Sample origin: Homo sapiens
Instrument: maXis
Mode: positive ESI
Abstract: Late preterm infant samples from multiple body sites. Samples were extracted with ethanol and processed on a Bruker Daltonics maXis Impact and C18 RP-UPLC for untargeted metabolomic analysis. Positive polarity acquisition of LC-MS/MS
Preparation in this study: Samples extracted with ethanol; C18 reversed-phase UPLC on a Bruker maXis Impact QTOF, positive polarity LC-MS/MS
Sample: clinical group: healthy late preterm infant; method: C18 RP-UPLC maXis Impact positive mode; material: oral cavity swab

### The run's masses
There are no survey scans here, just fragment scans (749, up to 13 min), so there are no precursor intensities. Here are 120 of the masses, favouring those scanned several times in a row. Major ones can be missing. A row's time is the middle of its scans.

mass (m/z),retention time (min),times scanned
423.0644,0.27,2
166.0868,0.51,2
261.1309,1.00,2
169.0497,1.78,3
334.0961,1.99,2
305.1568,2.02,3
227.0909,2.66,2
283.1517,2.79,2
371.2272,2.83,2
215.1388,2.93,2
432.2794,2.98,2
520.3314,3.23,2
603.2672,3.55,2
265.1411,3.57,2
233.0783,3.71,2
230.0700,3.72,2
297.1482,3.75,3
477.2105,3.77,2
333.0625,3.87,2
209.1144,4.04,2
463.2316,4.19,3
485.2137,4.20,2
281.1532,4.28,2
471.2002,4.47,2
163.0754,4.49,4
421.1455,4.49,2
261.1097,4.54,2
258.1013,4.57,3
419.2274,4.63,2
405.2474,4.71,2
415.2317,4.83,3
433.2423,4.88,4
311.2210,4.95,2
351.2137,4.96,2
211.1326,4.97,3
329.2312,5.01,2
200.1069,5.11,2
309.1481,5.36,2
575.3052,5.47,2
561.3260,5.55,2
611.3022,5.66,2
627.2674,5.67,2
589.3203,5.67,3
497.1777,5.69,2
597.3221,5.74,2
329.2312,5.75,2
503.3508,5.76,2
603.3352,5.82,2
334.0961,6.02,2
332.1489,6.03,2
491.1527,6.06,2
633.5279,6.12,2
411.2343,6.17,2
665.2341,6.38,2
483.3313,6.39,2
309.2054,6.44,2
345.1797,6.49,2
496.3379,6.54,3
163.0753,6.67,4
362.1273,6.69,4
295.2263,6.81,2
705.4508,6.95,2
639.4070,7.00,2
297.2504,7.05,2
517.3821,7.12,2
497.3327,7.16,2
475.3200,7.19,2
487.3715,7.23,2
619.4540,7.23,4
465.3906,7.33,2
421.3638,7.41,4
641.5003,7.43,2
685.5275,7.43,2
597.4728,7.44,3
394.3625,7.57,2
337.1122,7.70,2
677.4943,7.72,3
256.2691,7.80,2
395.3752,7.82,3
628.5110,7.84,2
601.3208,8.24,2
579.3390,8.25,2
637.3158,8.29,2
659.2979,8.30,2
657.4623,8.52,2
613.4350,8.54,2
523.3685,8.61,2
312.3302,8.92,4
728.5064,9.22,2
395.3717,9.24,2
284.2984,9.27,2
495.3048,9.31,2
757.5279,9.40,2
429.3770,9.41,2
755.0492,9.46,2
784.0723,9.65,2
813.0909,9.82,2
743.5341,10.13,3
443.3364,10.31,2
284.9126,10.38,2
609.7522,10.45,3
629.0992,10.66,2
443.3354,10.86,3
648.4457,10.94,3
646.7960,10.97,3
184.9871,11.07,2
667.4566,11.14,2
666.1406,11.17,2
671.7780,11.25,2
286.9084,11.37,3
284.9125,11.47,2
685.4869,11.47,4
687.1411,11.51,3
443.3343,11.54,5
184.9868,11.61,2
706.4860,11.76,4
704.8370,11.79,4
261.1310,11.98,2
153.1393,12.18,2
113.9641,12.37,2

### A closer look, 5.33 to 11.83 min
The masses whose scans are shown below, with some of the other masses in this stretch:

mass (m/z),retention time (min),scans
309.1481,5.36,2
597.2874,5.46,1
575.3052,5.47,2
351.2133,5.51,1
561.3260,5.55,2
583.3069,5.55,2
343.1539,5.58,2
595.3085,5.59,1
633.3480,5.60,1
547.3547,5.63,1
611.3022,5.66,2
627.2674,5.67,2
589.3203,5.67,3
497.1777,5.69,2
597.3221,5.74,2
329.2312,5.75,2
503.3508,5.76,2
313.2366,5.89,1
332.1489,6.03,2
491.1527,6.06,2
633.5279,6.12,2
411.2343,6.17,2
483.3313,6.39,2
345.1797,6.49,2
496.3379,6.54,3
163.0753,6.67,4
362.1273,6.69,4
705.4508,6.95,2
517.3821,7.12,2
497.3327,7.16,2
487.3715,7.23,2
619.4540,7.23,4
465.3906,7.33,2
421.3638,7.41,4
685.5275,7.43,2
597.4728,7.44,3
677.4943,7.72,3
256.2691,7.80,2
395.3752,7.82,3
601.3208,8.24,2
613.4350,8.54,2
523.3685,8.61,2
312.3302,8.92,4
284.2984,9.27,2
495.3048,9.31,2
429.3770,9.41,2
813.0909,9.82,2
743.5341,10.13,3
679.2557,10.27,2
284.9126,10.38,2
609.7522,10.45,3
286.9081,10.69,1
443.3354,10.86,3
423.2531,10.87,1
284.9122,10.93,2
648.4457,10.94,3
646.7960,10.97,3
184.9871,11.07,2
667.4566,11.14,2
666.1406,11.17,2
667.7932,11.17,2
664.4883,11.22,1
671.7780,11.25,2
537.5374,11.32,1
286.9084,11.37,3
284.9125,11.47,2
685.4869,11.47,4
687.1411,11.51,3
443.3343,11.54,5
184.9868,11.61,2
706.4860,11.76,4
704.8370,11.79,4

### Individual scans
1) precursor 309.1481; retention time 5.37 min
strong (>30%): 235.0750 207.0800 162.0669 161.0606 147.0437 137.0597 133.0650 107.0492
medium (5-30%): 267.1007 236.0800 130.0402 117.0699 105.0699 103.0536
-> Tentative composition C20H21O3+.
Peaks:
- 103.0536 C8H7+
- 105.0699 C8H9+
- 107.0492 C7H7O+
- 117.0699 C9H9+
- 130.0402 C9H6O+•
- 133.0650 C9H9O+
- 137.0597 C8H9O2+
- 147.0437 C9H7O2+
- 161.0606 C10H9O2+
- 162.0669 C10H10O2+•
- 207.0800 C15H11O+
- 235.0750 C16H11O2+ (loss of C4H10O)
- 267.1007 C17H15O3+ (loss of C3H6)

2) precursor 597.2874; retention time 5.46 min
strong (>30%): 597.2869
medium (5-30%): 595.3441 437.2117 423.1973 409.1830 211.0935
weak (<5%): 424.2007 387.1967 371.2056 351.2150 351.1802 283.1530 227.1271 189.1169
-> Tentative composition C28H46NaO12+.
Peaks:
- 211.0935 C9H16NaO4+
- 227.1271 C12H19O4+
- 351.1802 C19H27O6+
- 387.1967 C17H32NaO8+
- 423.1973 C20H32NaO8+
- 437.2117 C21H34NaO8+
- 597.2869 C28H46NaO12+ precursor

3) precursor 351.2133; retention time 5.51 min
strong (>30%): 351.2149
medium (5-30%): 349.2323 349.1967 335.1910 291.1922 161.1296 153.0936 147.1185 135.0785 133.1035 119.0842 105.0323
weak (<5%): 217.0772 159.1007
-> Tentative composition C18H32NaO5+. This scan alone may not settle the call.

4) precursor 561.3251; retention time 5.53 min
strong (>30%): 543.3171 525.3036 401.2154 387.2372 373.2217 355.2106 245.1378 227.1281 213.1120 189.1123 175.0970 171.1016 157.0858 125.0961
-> Tentative composition C28H49O11+.
Peaks:
- 125.0961 C8H13O+
- 157.0858 C8H13O3+
- 171.1016 C9H15O3+
- 175.0970 C8H15O4+
- 189.1123 C9H17O4+
- 213.1120 C11H17O4+
- 227.1281 C12H19O4+
- 245.1378 C12H21O5+
- 355.2106 C19H31O6+
- 373.2217 C19H33O7+
- 387.2372 C20H35O7+
- 401.2154 C20H33O8+
- 525.3036 C28H45O9+ (loss of 2 H2O)
- 543.3171 C28H47O10+ (loss of H2O)

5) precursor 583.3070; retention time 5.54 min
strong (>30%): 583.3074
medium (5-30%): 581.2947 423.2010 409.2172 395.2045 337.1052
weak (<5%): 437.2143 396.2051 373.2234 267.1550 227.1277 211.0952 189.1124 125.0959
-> Likely formula C28H48O11 ([M+Na]+, ion C28H48NaO11+).
Peaks:
- 125.0959 C8H13O+
- 189.1124 C9H17O4+
- 227.1277 C12H19O4+
- 267.1550 C13H24NaO4+
- 373.2234 C19H33O7+
- 409.2172 C20H34NaO7+
- 423.2010 C20H32NaO8+
- 437.2143 C21H34NaO8+
- 583.3074 C28H48NaO11+ precursor

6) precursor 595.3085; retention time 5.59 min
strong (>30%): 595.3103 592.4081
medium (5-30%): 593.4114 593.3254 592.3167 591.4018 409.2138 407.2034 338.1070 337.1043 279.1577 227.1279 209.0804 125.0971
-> Fragments with one fitting formula: 125.0971 C8H13O+.

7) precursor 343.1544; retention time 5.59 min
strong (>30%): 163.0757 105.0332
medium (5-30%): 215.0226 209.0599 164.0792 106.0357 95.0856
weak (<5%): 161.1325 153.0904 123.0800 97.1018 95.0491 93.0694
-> [M+H]+ of C20H22O5; best candidate, uncertain: Di(propylene glycol) dibenzoate, CC(COCC(C)OC(=O)c1ccccc1)OC(=O)c1ccccc1. Class: Benzene and substituted derivatives.
Peaks:
- 93.0694 C7H9+
- 95.0491 C6H7O+
- 95.0856 C7H11+
- 105.0332 C7H5O+
- 153.0904 C9H13O2+
- 163.0757 C10H11O2+
- 209.0599 C14H9O2+
Structure candidates for C20H22O5 [M+H]+, most likely first:
- Di(propylene glycol) dibenzoate, CC(COCC(C)OC(=O)c1ccccc1)OC(=O)c1ccccc1 0.58
- 2-(2-benzoyloxypropoxy)propyl benzoate, CC(COC(=O)c1ccccc1)OCC(C)OC(=O)c1ccccc1 0.11
- 3-(3-benzoyloxypropoxy)propyl benzoate, O=C(OCCCOCCCOC(=O)c1ccccc1)c1ccccc1 0.10
- 2-(1-benzoyloxypropan-2-yloxy)propyl benzoate, CC(COC(=O)c1ccccc1)OC(C)COC(=O)c1ccccc1 0.09
- none of these 0.12

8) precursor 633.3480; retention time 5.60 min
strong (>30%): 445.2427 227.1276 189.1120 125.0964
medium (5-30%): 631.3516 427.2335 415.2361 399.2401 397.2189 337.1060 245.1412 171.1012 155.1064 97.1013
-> Tentative composition C31H53O13+.
Peaks:
- 97.1013 C7H13+
- 125.0964 C8H13O+
- 155.1064 C9H15O2+
- 171.1012 C9H15O3+
- 189.1120 C9H17O4+
- 227.1276 C12H19O4+
- 337.1060 C20H17O5+
- 399.2401 C21H35O7+
- 427.2335 C22H35O8+
- 445.2427 C22H37O9+

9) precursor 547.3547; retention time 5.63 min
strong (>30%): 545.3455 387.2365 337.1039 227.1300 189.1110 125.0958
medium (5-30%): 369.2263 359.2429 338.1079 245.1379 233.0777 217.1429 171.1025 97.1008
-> Fragments with one fitting formula: 97.1008 C7H13+.

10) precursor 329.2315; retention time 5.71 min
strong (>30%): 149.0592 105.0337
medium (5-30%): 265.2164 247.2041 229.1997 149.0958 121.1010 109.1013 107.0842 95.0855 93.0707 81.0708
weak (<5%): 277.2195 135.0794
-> The ion is C18H33O5+. This ion alone may not settle the call.
Peaks:
- 81.0708 C6H9+
- 93.0707 C7H9+
- 95.0855 C7H11+
- 105.0337 C7H5O+
- 109.1013 C8H13+
- 121.1010 C9H13+
- 135.0794 C9H11O+
- 149.0592 C9H9O2+
- 149.0958 C10H13O+
- 247.2041 C17H27O+
- 265.2164 C17H29O2+ (loss of CH2O2 + H2O)

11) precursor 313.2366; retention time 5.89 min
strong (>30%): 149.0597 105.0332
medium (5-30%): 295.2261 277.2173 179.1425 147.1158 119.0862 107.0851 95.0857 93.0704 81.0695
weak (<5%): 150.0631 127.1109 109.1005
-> Likely formula C18H32O4 ([M+H]+, ion C18H33O4+).
Peaks:
- 81.0695 C6H9+
- 93.0704 C7H9+
- 95.0857 C7H11+
- 105.0332 C7H5O+
- 107.0851 C8H11+
- 109.1005 C8H13+
- 119.0862 C9H11+
- 127.1109 C8H15O+
- 147.1158 C11H15+
- 149.0597 C9H9O2+
- 179.1425 C12H19O+
- 277.2173 C18H29O2+ (loss of 2 H2O)
- 295.2261 C18H31O3+ (loss of H2O)

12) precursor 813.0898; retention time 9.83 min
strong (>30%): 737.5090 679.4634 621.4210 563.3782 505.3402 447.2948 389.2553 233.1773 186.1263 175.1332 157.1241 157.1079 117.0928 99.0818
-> Fragments with one fitting formula: 157.1079 C6H13N4O+.

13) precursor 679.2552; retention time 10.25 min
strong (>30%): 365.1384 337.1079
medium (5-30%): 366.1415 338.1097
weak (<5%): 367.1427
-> Formula candidates: C28H43N2O17+, score 0.12.

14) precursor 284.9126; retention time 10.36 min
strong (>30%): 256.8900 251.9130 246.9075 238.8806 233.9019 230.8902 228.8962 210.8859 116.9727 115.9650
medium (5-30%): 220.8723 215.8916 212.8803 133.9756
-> Reads as inorganic or metal-containing ion.

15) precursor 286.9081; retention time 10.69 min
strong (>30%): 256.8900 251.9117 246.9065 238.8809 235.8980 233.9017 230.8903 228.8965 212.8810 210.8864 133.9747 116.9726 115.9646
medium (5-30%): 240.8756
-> Reads as inorganic or metal-containing ion.

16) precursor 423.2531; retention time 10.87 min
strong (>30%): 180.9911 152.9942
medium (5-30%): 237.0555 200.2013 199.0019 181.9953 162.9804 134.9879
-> Tentative composition C20H40O7P+. This scan alone may not settle the call.

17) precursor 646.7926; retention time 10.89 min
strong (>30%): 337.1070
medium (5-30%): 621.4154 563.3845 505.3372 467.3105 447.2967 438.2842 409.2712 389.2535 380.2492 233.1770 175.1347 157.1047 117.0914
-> Fragments with one fitting formula: 117.0914 C6H13O2+.

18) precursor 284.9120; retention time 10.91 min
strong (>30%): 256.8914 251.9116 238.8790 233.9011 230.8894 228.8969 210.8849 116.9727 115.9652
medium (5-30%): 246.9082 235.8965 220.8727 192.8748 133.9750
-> Reads as inorganic or metal-containing ion.

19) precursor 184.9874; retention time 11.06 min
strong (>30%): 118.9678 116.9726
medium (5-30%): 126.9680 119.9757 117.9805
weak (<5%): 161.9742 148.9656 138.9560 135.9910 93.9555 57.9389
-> Reads as inorganic or metal-containing ion.

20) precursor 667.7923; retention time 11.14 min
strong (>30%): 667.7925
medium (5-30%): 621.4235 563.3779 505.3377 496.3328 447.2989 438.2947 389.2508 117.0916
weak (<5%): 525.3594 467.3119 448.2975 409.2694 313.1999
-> Fragments with one fitting formula: 117.0916 C6H13O2+.

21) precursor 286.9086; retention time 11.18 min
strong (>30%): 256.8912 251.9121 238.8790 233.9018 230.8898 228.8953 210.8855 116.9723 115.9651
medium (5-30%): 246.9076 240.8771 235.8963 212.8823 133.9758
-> Reads as inorganic or metal-containing ion.

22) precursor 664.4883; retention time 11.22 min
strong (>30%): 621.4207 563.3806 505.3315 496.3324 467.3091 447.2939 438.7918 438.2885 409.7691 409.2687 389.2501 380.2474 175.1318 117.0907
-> Unknown.

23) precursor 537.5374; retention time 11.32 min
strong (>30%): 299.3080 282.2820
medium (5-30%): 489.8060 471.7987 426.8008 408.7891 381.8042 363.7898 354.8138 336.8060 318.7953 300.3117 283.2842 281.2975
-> The ion is C34H69N2O2+. This scan alone may not settle the call. Much of the strong signal is not assigned to this ion.

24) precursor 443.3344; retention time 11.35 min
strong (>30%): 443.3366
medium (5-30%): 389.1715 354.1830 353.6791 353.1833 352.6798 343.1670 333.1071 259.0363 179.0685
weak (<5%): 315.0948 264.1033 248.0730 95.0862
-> Fragments with one fitting formula: 95.0862 C7H11+.

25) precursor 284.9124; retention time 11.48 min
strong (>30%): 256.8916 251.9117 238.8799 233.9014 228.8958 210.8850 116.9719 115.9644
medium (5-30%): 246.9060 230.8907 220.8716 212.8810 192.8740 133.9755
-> Reads as inorganic or metal-containing ion.

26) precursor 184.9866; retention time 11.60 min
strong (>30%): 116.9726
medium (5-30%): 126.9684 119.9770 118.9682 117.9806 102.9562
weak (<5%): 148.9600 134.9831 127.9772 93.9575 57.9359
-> Reads as inorganic or metal-containing ion.

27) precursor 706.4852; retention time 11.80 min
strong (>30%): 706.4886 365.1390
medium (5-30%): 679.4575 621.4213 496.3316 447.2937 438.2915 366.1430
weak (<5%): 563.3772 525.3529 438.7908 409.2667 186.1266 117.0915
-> Fragments with one fitting formula: 117.0915 C6H13O2+.

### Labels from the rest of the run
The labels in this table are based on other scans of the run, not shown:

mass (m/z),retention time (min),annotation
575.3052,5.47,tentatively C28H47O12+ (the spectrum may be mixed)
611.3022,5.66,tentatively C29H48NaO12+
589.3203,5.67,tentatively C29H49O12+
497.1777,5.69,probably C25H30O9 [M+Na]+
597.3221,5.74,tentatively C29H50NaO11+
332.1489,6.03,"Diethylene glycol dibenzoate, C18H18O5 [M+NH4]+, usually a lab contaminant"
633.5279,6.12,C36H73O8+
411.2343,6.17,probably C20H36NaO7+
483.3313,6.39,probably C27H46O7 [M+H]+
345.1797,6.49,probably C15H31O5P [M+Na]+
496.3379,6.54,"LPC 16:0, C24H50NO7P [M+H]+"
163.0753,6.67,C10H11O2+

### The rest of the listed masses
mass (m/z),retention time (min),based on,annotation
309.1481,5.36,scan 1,tentatively C20H21O3+
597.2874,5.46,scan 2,tentatively C28H46NaO12+
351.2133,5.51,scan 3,tentatively C18H32NaO5+
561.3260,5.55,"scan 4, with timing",probably [M+H]+ of the molecule that gives 583.3069 (C28H48O11)
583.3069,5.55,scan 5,probably C28H48O11 [M+Na]+
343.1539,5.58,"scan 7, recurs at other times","tentatively Di(propylene glycol) dibenzoate, C20H22O5 [M+H]+, usually a lab contaminant (perhaps background, or a peak's tail)"
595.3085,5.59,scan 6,unassigned
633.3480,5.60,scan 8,tentatively C31H53O13+
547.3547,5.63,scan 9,unassigned
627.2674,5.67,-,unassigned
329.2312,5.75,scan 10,probably C18H33O5+
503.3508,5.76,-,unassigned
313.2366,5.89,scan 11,probably C18H32O4 [M+H]+
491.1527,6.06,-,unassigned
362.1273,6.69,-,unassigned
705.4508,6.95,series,"probably a PEG-type polymer or detergent, one of a series 44.026 Da apart in neutral mass"
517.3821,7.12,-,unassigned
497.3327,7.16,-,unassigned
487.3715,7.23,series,"probably a PEG-type polymer or detergent, one of a series 44.026 Da apart in neutral mass"
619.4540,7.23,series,"probably a PEG-type polymer or detergent, one of a series 44.026 Da apart in neutral mass"
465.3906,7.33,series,"probably a PEG-type polymer or detergent, one of a series 44.026 Da apart in neutral mass"
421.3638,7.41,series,"probably a PEG-type polymer or detergent, one of a series 44.026 Da apart in neutral mass"
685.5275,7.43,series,"probably a PEG-type polymer or detergent, one of a series 44.026 Da apart in neutral mass"
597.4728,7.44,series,"probably a PEG-type polymer or detergent, one of a series 44.026 Da apart in neutral mass"
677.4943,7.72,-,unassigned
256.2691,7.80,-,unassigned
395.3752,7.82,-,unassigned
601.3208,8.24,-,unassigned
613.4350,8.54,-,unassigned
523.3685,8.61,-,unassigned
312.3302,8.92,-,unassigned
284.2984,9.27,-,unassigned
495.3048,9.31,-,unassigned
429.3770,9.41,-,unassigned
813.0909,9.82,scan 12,unassigned
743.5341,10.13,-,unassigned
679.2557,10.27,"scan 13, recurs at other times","unassigned (perhaps background, or a peak's tail)"
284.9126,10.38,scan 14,probably an inorganic or metal-containing ion
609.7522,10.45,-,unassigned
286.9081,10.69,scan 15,probably an inorganic or metal-containing ion
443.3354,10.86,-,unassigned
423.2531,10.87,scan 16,tentatively C20H40O7P+
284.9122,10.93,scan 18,probably an inorganic or metal-containing ion
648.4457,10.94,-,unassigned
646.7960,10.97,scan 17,unassigned
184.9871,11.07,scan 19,probably an inorganic or metal-containing ion
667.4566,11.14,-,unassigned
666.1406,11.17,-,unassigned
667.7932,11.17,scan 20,unassigned
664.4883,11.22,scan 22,unassigned
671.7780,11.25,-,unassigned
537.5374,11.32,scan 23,probably C34H69N2O2+ (the spectrum may be mixed)
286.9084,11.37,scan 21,probably an inorganic or metal-containing ion
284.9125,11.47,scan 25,probably an inorganic or metal-containing ion
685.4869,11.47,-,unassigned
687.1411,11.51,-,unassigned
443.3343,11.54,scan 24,unassigned
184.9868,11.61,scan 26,probably an inorganic or metal-containing ion
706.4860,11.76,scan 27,unassigned
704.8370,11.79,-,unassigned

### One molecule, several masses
- At 5.55 min, 2 masses probably come from one molecule, C28H48O11: 583.3069 [M+Na]+ and 561.3260 [M+H]+.